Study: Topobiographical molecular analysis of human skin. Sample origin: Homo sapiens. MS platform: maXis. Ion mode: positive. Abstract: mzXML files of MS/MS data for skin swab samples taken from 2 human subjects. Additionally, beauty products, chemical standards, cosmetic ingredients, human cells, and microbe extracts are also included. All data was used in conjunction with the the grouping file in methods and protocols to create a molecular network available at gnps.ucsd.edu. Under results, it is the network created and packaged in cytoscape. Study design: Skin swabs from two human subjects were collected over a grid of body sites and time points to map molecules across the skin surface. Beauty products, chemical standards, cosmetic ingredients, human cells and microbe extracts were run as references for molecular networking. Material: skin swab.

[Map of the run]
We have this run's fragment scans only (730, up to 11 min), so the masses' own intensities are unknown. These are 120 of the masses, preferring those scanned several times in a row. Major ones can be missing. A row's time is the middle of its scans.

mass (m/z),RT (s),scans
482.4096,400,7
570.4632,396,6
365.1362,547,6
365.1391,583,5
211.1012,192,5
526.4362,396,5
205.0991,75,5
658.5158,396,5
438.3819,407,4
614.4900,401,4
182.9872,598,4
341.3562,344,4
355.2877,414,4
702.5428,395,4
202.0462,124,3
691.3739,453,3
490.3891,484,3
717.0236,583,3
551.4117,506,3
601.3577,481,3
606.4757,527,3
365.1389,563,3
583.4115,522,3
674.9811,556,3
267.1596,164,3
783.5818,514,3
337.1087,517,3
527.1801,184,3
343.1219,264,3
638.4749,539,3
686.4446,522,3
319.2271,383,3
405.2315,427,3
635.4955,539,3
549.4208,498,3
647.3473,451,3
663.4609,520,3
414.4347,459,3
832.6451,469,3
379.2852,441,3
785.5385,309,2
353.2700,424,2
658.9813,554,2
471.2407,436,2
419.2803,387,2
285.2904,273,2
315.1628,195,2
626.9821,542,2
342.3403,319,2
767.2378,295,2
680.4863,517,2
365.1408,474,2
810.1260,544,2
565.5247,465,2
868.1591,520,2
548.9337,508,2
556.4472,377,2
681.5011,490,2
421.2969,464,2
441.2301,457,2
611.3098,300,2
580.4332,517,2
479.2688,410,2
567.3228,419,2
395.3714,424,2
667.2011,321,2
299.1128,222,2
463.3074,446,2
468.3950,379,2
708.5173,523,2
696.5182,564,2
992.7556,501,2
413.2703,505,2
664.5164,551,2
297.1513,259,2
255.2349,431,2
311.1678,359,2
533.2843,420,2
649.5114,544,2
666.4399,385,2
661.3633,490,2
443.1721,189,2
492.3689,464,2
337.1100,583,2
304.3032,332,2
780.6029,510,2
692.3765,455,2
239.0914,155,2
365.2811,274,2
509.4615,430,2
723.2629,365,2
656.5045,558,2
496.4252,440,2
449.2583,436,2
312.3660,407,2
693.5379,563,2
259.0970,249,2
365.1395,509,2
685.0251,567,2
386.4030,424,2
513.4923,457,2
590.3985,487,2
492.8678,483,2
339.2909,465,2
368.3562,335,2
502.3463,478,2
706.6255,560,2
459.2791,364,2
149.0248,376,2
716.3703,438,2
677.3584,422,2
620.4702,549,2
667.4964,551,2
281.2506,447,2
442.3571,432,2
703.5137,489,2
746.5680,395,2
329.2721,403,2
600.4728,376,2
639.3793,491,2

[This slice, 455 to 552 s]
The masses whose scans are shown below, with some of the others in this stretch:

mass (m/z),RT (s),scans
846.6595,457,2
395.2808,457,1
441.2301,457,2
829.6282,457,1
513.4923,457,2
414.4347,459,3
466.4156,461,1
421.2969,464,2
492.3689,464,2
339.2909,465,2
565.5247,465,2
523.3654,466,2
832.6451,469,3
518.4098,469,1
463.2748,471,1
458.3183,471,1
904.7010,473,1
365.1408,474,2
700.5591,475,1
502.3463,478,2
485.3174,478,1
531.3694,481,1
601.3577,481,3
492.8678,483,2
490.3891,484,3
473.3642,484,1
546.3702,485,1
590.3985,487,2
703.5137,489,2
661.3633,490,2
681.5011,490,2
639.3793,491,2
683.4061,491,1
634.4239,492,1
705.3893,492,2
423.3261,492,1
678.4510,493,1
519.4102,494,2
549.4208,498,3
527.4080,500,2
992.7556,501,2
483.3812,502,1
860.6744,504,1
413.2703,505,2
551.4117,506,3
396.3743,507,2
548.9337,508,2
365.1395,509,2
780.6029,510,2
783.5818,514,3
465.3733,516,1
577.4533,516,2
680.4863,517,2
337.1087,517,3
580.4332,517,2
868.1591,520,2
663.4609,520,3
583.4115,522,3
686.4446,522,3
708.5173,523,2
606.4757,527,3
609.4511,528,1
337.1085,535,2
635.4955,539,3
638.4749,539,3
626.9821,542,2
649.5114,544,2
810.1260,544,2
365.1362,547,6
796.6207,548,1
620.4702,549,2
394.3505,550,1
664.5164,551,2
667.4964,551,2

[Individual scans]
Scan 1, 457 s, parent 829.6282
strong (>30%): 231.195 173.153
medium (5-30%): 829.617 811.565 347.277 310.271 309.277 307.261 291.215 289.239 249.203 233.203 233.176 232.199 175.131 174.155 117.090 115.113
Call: C43H89O14+; most likely C43H88O14 as [M+H]+. No structure assigned. (p = 0.89). Likely class: Organooxygen compounds.
Peak assignments: 829.617 C43H89O14+ (precursor) | 347.277 C19H39O5+ | 309.277 C20H37O2+ | 307.261 C20H35O2+ | 291.215 C15H31O5+ | 289.239 C16H33O4+ | 249.203 C13H29O4+ | 233.176 C12H25O4+ | 231.195 C13H27O3+ | 175.131 C9H19O3+ | 173.153 C10H21O2+ | 117.090 C6H13O2+ | 115.113 C7H15O+
Possible structures for C43H88O14 [M+H]+ (probability): CCCCOC(C)COC(C)COC(C)COC(C)COC(C)COC(C)COC(C)COC(C)COC(C)COC(C)COC(C)COC(C)COC(C)CO: 18% | CCCCOCC(C)OCC(C)OCC(C)OCC(C)OCC(C)OCC(C)OCC(C)OCC(C)OCC(C)OCC(C)OCC(C)OCC(C)OCC(C)O (in silico): 8% | CCCCOCCCOCCCOCCCOCCCOCCCOCCCOCCCOCCCOCCCOCCCOCCCOCCCOCCCO: 5% | something else: 69%

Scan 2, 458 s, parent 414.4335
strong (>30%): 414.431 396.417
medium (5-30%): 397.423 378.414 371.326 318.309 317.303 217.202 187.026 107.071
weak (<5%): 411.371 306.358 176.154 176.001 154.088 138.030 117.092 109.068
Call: Ion formula probably C26H56NO2+. A better scan would help confirm this.

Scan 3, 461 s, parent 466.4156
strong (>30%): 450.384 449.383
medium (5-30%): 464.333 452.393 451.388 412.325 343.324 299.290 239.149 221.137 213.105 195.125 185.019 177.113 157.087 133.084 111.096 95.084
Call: C25H56NO6+; most likely C25H52O6 as [M+NH4]+. No structure assigned. (p = 0.80).
Peak assignments: 449.383 C25H53O6+ (NH3 lost) | 239.149 C10H23O6+ | 157.087 C8H13O3+ | 95.084 C7H11+
Possible structures for C25H52O6 [M+NH4]+ (probability): CCCCCCCCCCCCCCCOCCOCCOCCOCCOCCO: 45% | CC(C)CCCC(C)CCCC(C)CCOCCOCCOCCOCCOCCO: 7% | something else: 48%

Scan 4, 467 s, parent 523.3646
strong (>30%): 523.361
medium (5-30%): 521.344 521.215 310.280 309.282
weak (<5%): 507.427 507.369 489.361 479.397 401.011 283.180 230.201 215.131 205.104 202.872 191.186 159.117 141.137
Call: Ion formula probably C28H52NaO7+. Another ion of the same compound would help confirm this.

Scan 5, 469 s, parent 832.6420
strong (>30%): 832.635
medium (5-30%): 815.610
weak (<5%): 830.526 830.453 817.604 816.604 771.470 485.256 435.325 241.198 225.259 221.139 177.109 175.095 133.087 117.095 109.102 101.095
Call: Ion formula probably C42H90NO14+. A better scan would help confirm this. (p = 0.78).
Peak assignments: 832.635 C42H90NO14+ (precursor) | 816.604 C41H86NO14+ (CH4 lost) | 815.610 C42H87O14+ (NH3 lost) | 225.259 C16H33+ | 221.139 C10H21O5+ | 177.109 C8H17O4+ | 175.095 C8H15O4+ | 109.102 C8H13+ | 101.095 C6H13O+

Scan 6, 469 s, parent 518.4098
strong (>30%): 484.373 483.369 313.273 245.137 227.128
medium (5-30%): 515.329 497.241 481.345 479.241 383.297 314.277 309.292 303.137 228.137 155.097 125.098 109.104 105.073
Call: Ion formula probably C28H56NO7+.
Peak assignments: 483.369 C28H51O6+ (H2O + NH3 lost) | 313.273 C19H37O3+ | 245.137 C12H21O5+ | 228.137 C15H18NO+ | 227.128 C12H19O4+

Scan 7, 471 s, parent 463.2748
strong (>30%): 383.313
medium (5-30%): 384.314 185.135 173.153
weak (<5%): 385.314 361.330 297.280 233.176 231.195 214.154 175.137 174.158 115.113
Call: [M+Na]+ of C21H44O7S; a weak lead is 2-[2-(2-pentadecoxyethoxy)ethoxy]ethyl hydrogen sulfate, CCCCCCCCCCCCCCCOCCOCCOCCOS(=O)(=O)O or something close to it. (p = 0.51).
Peak assignments: 383.313 C21H44NaO4+ (SO3 lost) | 231.195 C13H27O3+ | 185.135 C11H21S+ | 173.153 C10H21O2+ | 115.113 C7H15O+

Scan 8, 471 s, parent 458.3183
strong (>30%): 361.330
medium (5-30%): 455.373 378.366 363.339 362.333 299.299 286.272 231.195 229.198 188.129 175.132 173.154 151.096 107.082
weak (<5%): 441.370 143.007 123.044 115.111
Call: Appears at about the same time as scan 7, and together they fit one molecule, C21H44O7S, as [M+Na]+ there and [M+NH4]+ here. That would make the ion C21H48NO7S+.
Peak assignments: 361.330 C21H45O4+ (H3NO3S lost) | 286.272 C17H36NO2+ | 231.195 C13H27O3+ | 229.198 C14H29S+ | 188.129 C9H18NO3+ | 175.132 C9H19O3+ | 173.154 C10H21O2+ | 151.096 C6H15O4+ | 123.044 C7H7O2+ | 115.111 C7H15O+
Possible structures for C21H44O7S [M+NH4]+ (probability): 2-[2-(2-pentadecoxyethoxy)ethoxy]ethyl hydrogen sulfate, CCCCCCCCCCCCCCCOCCOCCOCCOS(=O)(=O)O: 39% | something else: 61%

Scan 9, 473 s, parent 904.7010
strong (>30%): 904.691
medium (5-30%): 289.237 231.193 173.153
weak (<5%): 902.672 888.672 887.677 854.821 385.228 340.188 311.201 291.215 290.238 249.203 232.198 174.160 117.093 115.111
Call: Ion formula probably C46H98NO15+. Another ion of the same compound would help confirm this. (p = 0.68).
Peak assignments: 904.691 C46H98NO15+ (precursor) | 340.188 C21H26NO3+ | 291.215 C15H31O5+ | 289.237 C16H33O4+ | 249.203 C13H29O4+ | 231.193 C13H27O3+ | 173.153 C10H21O2+ | 115.111 C7H15O+

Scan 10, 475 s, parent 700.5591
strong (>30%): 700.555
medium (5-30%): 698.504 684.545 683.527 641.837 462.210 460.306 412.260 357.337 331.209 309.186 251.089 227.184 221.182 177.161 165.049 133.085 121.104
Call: Ion formula probably C36H78NO11+. A better scan would help confirm this.

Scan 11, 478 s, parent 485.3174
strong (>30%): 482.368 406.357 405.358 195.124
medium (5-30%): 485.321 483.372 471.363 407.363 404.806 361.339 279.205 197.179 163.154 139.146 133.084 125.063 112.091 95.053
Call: C23H49O8S+; most likely C23H48O8S as [M+H]+. No structure assigned. A better scan would help confirm this. (p = 0.82).
Peak assignments: 405.358 C23H49O5+ (SO3 lost) | 195.124 C8H19O5+ | 139.146 C10H19+ | 133.084 C6H13O3+
Possible structures for C23H48O8S [M+H]+ (probability): CCCCCCCCCCCCCCCOCCOCCOCCOCCOS(=O)(=O)O: 42% | something else: 58%

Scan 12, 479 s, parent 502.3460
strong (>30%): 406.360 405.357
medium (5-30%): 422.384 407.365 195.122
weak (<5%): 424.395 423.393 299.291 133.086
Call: Comes out with scan 11, and the two masses fit one molecule, C23H48O8S, as [M+H]+ there and [M+NH4]+ here. [M+NH4]+ of C23H48O8S; a weak lead is CCCCCCCCCCCCCCCOCCOCCOCCOCCOS(=O)(=O)O or something close to it. (p = 0.51).
Peak assignments: 405.357 C23H49O5+ (H3NO3S lost) | 195.122 C8H19O5+

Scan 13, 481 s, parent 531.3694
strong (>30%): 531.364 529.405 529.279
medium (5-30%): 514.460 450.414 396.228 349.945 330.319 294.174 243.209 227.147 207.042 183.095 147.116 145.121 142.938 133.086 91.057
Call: Ion formula probably C30H52NaO6+. Another ion of the same compound would help confirm this. Some main peaks are unassigned, so the spectrum may be mixed.

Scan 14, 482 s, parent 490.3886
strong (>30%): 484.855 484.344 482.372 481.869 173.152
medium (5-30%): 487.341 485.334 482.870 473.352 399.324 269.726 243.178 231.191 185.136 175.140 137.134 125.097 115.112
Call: Ion formula probably C30H52NO4+. A better scan would help confirm this. Some main peaks are unassigned, so the spectrum may be mixed.

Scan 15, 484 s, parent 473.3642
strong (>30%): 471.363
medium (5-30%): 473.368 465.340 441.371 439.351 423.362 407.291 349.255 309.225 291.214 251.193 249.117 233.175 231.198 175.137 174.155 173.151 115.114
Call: Ion formula probably C30H49O4+. A better scan would help confirm this. Some main peaks are unassigned, so the spectrum may be mixed.

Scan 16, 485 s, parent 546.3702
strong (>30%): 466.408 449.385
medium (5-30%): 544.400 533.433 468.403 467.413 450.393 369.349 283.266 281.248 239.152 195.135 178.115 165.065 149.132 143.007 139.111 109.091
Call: Ion formula probably C25H56NO9S+. A better scan would help confirm this.

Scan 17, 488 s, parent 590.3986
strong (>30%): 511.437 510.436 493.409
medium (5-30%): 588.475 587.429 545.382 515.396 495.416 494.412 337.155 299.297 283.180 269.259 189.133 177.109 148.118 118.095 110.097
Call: Ion formula probably C27H60NO10S+. A better scan would help confirm this.

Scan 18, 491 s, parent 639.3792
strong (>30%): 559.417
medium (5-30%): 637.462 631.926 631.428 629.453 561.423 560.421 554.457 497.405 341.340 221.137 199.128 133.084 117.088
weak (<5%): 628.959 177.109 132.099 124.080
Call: C29H60NaO11S+; most likely C29H60O11S as [M+Na]+. No structure assigned. A better scan would help confirm this. (p = 0.70).
Peak assignments: 559.417 C29H60NaO8+ (SO3 lost) | 341.340 C22H45O2+ | 199.128 C9H20NaO3+ | 177.109 C8H17O4+ | 133.084 C6H13O3+
Possible structures for C29H60O11S [M+Na]+ (probability): CCCCCCCCCCCCCCCOCCOCCOCCOCCOCCOCCOCCOS(=O)(=O)O (in silico): 13% | something else: 87%

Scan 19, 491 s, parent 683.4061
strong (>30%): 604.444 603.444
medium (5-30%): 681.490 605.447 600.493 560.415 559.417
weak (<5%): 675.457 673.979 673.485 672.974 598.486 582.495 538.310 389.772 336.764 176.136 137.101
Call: C31H64NaO12S+; most likely C31H64O12S as [M+Na]+. No structure assigned. (p = 0.74).
Peak assignments: 603.444 C31H64NaO9+ (SO3 lost) | 559.417 C29H60NaO8+
Possible structures for C31H64O12S [M+Na]+ (probability): CCCCCCCCCCCCCCCOCCOCCOCCOCCOCCOCCOCCOCCOS(=O)(=O)O (in silico): 21% | something else: 79%

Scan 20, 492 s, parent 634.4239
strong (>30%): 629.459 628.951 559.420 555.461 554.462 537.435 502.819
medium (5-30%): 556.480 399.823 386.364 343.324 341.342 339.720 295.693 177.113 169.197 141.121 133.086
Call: Elutes with scan 18, and the two masses fit one molecule, C29H60O11S, as [M+Na]+ there and [M+NH4]+ here. That would make the ion C29H64NO11S+.

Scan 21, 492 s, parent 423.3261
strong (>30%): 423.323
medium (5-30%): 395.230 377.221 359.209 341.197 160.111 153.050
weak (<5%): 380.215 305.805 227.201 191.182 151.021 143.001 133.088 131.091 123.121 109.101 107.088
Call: Ion formula probably C27H44NaO2+. Another ion of the same compound would help confirm this.

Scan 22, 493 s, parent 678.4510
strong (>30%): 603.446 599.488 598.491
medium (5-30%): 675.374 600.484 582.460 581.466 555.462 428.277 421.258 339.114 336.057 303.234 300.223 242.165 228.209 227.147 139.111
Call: Elutes with scan 19, and together they fit one molecule, C31H64O12S, as [M+Na]+ there and [M+NH4]+ here. The ion is then C31H68NO12S+.

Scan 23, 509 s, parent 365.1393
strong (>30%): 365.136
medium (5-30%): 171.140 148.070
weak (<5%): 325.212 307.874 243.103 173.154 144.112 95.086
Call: Ion formula C20H22NaO5+; adduct and structure open. Another ion of the same compound would help confirm this.

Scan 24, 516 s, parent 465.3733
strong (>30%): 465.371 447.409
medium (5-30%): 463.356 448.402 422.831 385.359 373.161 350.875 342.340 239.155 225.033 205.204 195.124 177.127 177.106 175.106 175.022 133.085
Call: Ion formula probably C30H50NaO2+. Another ion of the same compound would help confirm this. Some main peaks are unassigned, so the spectrum may be mixed.

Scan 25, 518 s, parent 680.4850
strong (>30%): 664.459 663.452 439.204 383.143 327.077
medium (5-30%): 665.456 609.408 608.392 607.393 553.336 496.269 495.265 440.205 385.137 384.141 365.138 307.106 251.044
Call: Likely Tris(2,4-di-tert-butylphenyl)phosphate, CC(C)(C)c1ccc(OP(=O)(Oc2ccc(C(C)(C)C)cc2C(C)(C)C)Oc2ccc(C(C)(C)C)cc2C(C)(C)C)c(C(C)(C)C)c1 (C42H63O4P, [M+NH4]+). (p = 0.82).
Peak assignments: 663.452 C42H64O4P+ (NH3 lost) | 609.408 C38H58O4P+ (C4H9N lost) | 607.393 C38H56O4P+ (C4H11N lost) | 553.336 C34H50O4P+ | 495.265 C30H40O4P+ | 439.204 C26H32O4P+ | 383.143 C22H24O4P+ | 251.044 C12H12O4P+
Possible structures for C42H63O4P [M+NH4]+ (probability): Tris(2,4-di-tert-butylphenyl)phosphate, CC(C)(C)c1ccc(OP(=O)(Oc2ccc(C(C)(C)C)cc2C(C)(C)C)Oc2ccc(C(C)(C)C)cc2C(C)(C)C)c(C(C)(C)C)c1: 82% | something else: 18%

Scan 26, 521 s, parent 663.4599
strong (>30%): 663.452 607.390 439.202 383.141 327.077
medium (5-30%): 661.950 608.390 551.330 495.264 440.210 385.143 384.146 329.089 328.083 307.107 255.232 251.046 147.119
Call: Comes out with scan 25, and together they fit one molecule, C42H63O4P, as [M+NH4]+ there and [M+H]+ here. The ion is then C42H64O4P+.
Peak assignments: 663.452 C42H64O4P+ (precursor) | 607.390 C38H56O4P+ (C4H8 lost) | 551.330 C34H48O4P+ | 495.264 C30H40O4P+ | 439.202 C26H32O4P+ | 383.141 C22H24O4P+ | 329.089 C18H18O4P+

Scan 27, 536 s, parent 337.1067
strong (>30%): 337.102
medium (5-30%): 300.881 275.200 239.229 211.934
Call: Ion formula probably C20H17O5+.

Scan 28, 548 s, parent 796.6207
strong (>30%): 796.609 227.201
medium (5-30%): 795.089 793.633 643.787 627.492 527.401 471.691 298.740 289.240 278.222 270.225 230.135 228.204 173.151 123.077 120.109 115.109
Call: C42H86NO12+; most likely C42H82O12 as [M+NH4]+. No structure assigned. A better scan would help confirm this. (p = 0.75).
Peak assignments: 796.609 C42H86NO12+ (precursor) | 230.135 C11H20NO4+ | 227.201 C14H27O2+ | 173.151 C10H21O2+
Possible structures for C42H82O12 [M+NH4]+ (probability): CCCCCCCCCCCC(=O)OCCOCCOCCOCCOCCOCCOCCOCCOCCOC(=O)CCCCCCCCCCC: 41% | something else: 59%

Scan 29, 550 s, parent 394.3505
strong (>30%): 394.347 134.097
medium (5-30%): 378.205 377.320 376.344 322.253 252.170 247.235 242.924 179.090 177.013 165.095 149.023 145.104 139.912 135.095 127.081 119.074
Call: Ion formula probably C28H44N+. A better scan would help confirm this.

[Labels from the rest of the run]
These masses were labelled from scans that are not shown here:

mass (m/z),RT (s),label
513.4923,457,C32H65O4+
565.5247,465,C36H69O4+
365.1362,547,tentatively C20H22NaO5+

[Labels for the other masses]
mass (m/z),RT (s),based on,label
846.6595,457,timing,probably [M+NH4]+ of the molecule that gives 829.6282 (C43H88O14)
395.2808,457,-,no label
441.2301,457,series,"probably an ethoxylated polymer, in a series 44.026 Da apart in neutral mass"
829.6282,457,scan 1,probably C43H88O14 [M+H]+
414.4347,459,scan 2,tentatively C26H56NO2+
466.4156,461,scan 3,probably C25H52O6 [M+NH4]+
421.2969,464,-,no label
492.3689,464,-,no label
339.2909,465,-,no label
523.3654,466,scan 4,tentatively C28H52NaO7+
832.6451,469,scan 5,tentatively C42H90NO14+
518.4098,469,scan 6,tentatively C28H56NO7+
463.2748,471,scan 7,"tentatively 2-[2-(2-pentadecoxyethoxy)ethoxy]ethyl hydrogen sulfate or an isomer, C21H44O7S [M+Na]+, usually a lab contaminant"
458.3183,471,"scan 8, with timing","probably [M+NH4]+ of the molecule that gives 463.2748 (C21H44O7S), usually a lab contaminant"
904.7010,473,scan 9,tentatively C46H98NO15+
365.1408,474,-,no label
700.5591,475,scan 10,tentatively C36H78NO11+
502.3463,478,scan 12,"tentatively CCCCCCCCCCCCCCCOCCOCCOCCOCCOS(=O)(=O)O or an isomer, C23H48O8S [M+NH4]+, usually a lab contaminant"
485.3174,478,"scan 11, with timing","probably [M+H]+ of the molecule that gives 502.3463 (tentatively CCCCCCCCCCCCCCCOCCOCCOCCOCCOS(=O)(=O)O or an isomer), usually a lab contaminant"
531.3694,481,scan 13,tentatively C30H52NaO6+ (the spectrum may be mixed)
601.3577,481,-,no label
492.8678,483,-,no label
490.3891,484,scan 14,tentatively C30H52NO4+ (the spectrum may be mixed)
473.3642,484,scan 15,tentatively C30H49O4+ (the spectrum may be mixed)
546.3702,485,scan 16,"tentatively C25H56NO9S+, in a PEG-type series, so probably a contaminant"
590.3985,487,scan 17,"tentatively C27H60NO10S+, in a PEG-type series, so probably a contaminant"
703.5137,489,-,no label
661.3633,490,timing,probably [M+2Na-H]+ of the molecule that gives 639.3793 (C29H60O11S)
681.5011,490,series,"probably an ethoxylated polymer, in a series 44.026 Da apart in neutral mass"
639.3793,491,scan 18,probably C29H60O11S [M+Na]+
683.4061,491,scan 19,probably C31H64O12S [M+Na]+
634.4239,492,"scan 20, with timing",probably [M+NH4]+ of the molecule that gives 639.3793 (C29H60O11S)
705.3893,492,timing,probably [M+2Na-H]+ of the molecule that gives 683.4061 (C31H64O12S)
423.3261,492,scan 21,tentatively C27H44NaO2+
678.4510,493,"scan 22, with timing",probably [M+NH4]+ of the molecule that gives 683.4061 (C31H64O12S)
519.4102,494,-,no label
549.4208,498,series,"probably an ethoxylated polymer, in a series 44.026 Da apart in neutral mass"
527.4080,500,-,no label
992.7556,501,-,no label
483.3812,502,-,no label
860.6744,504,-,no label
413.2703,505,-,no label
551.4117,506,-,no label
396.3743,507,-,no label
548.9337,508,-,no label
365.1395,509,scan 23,probably C20H22NaO5+
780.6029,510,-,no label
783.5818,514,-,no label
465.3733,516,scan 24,tentatively C30H50NaO2+ (the spectrum may be mixed)
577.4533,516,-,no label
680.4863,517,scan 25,"likely Tris(2,4-di-tert-butylphenyl)phosphate, C42H63O4P [M+NH4]+, usually a lab contaminant"
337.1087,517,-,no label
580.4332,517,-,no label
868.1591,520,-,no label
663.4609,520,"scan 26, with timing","probably [M+H]+ of the molecule that gives 680.4863 (likely Tris(2,4-di-tert-butylphenyl)phosphate), usually a lab contaminant"
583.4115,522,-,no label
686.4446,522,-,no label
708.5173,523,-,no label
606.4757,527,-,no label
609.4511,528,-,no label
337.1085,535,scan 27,tentatively C20H17O5+
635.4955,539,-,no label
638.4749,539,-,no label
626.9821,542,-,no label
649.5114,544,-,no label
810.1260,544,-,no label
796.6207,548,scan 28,probably C42H82O12 [M+NH4]+
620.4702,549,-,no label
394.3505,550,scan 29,tentatively C28H44N+
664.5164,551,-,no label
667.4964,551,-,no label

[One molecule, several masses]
- At 457 s, 2 masses probably come from one molecule, C43H88O14: 829.6282 [M+H]+ and 846.6595 [M+NH4]+.
- At 471 s, 2 masses probably come from one molecule, tentatively 2-[2-(2-pentadecoxyethoxy)ethoxy]ethyl hydrogen sulfate or an isomer (C21H44O7S), usually a lab contaminant: 463.2748 [M+Na]+ and 458.3183 [M+NH4]+.
- At 478 s, 2 masses probably come from one molecule, tentatively CCCCCCCCCCCCCCCOCCOCCOCCOCCOS(=O)(=O)O or an isomer (C23H48O8S), usually a lab contaminant: 502.3463 [M+NH4]+ and 485.3174 [M+H]+.
- At 491 s, 3 masses probably come from one molecule, C29H60O11S: 639.3793 [M+Na]+, 634.4239 [M+NH4]+ and 661.3633 [M+2Na-H]+.
- At 491 s, 3 masses probably come from one molecule, C31H64O12S: 683.4061 [M+Na]+, 678.4510 [M+NH4]+ and 705.3893 [M+2Na-H]+.
- At 517 s, 2 masses probably come from one molecule, likely Tris(2,4-di-tert-butylphenyl)phosphate (C42H63O4P), usually a lab contaminant: 680.4863 [M+NH4]+ and 663.4609 [M+H]+.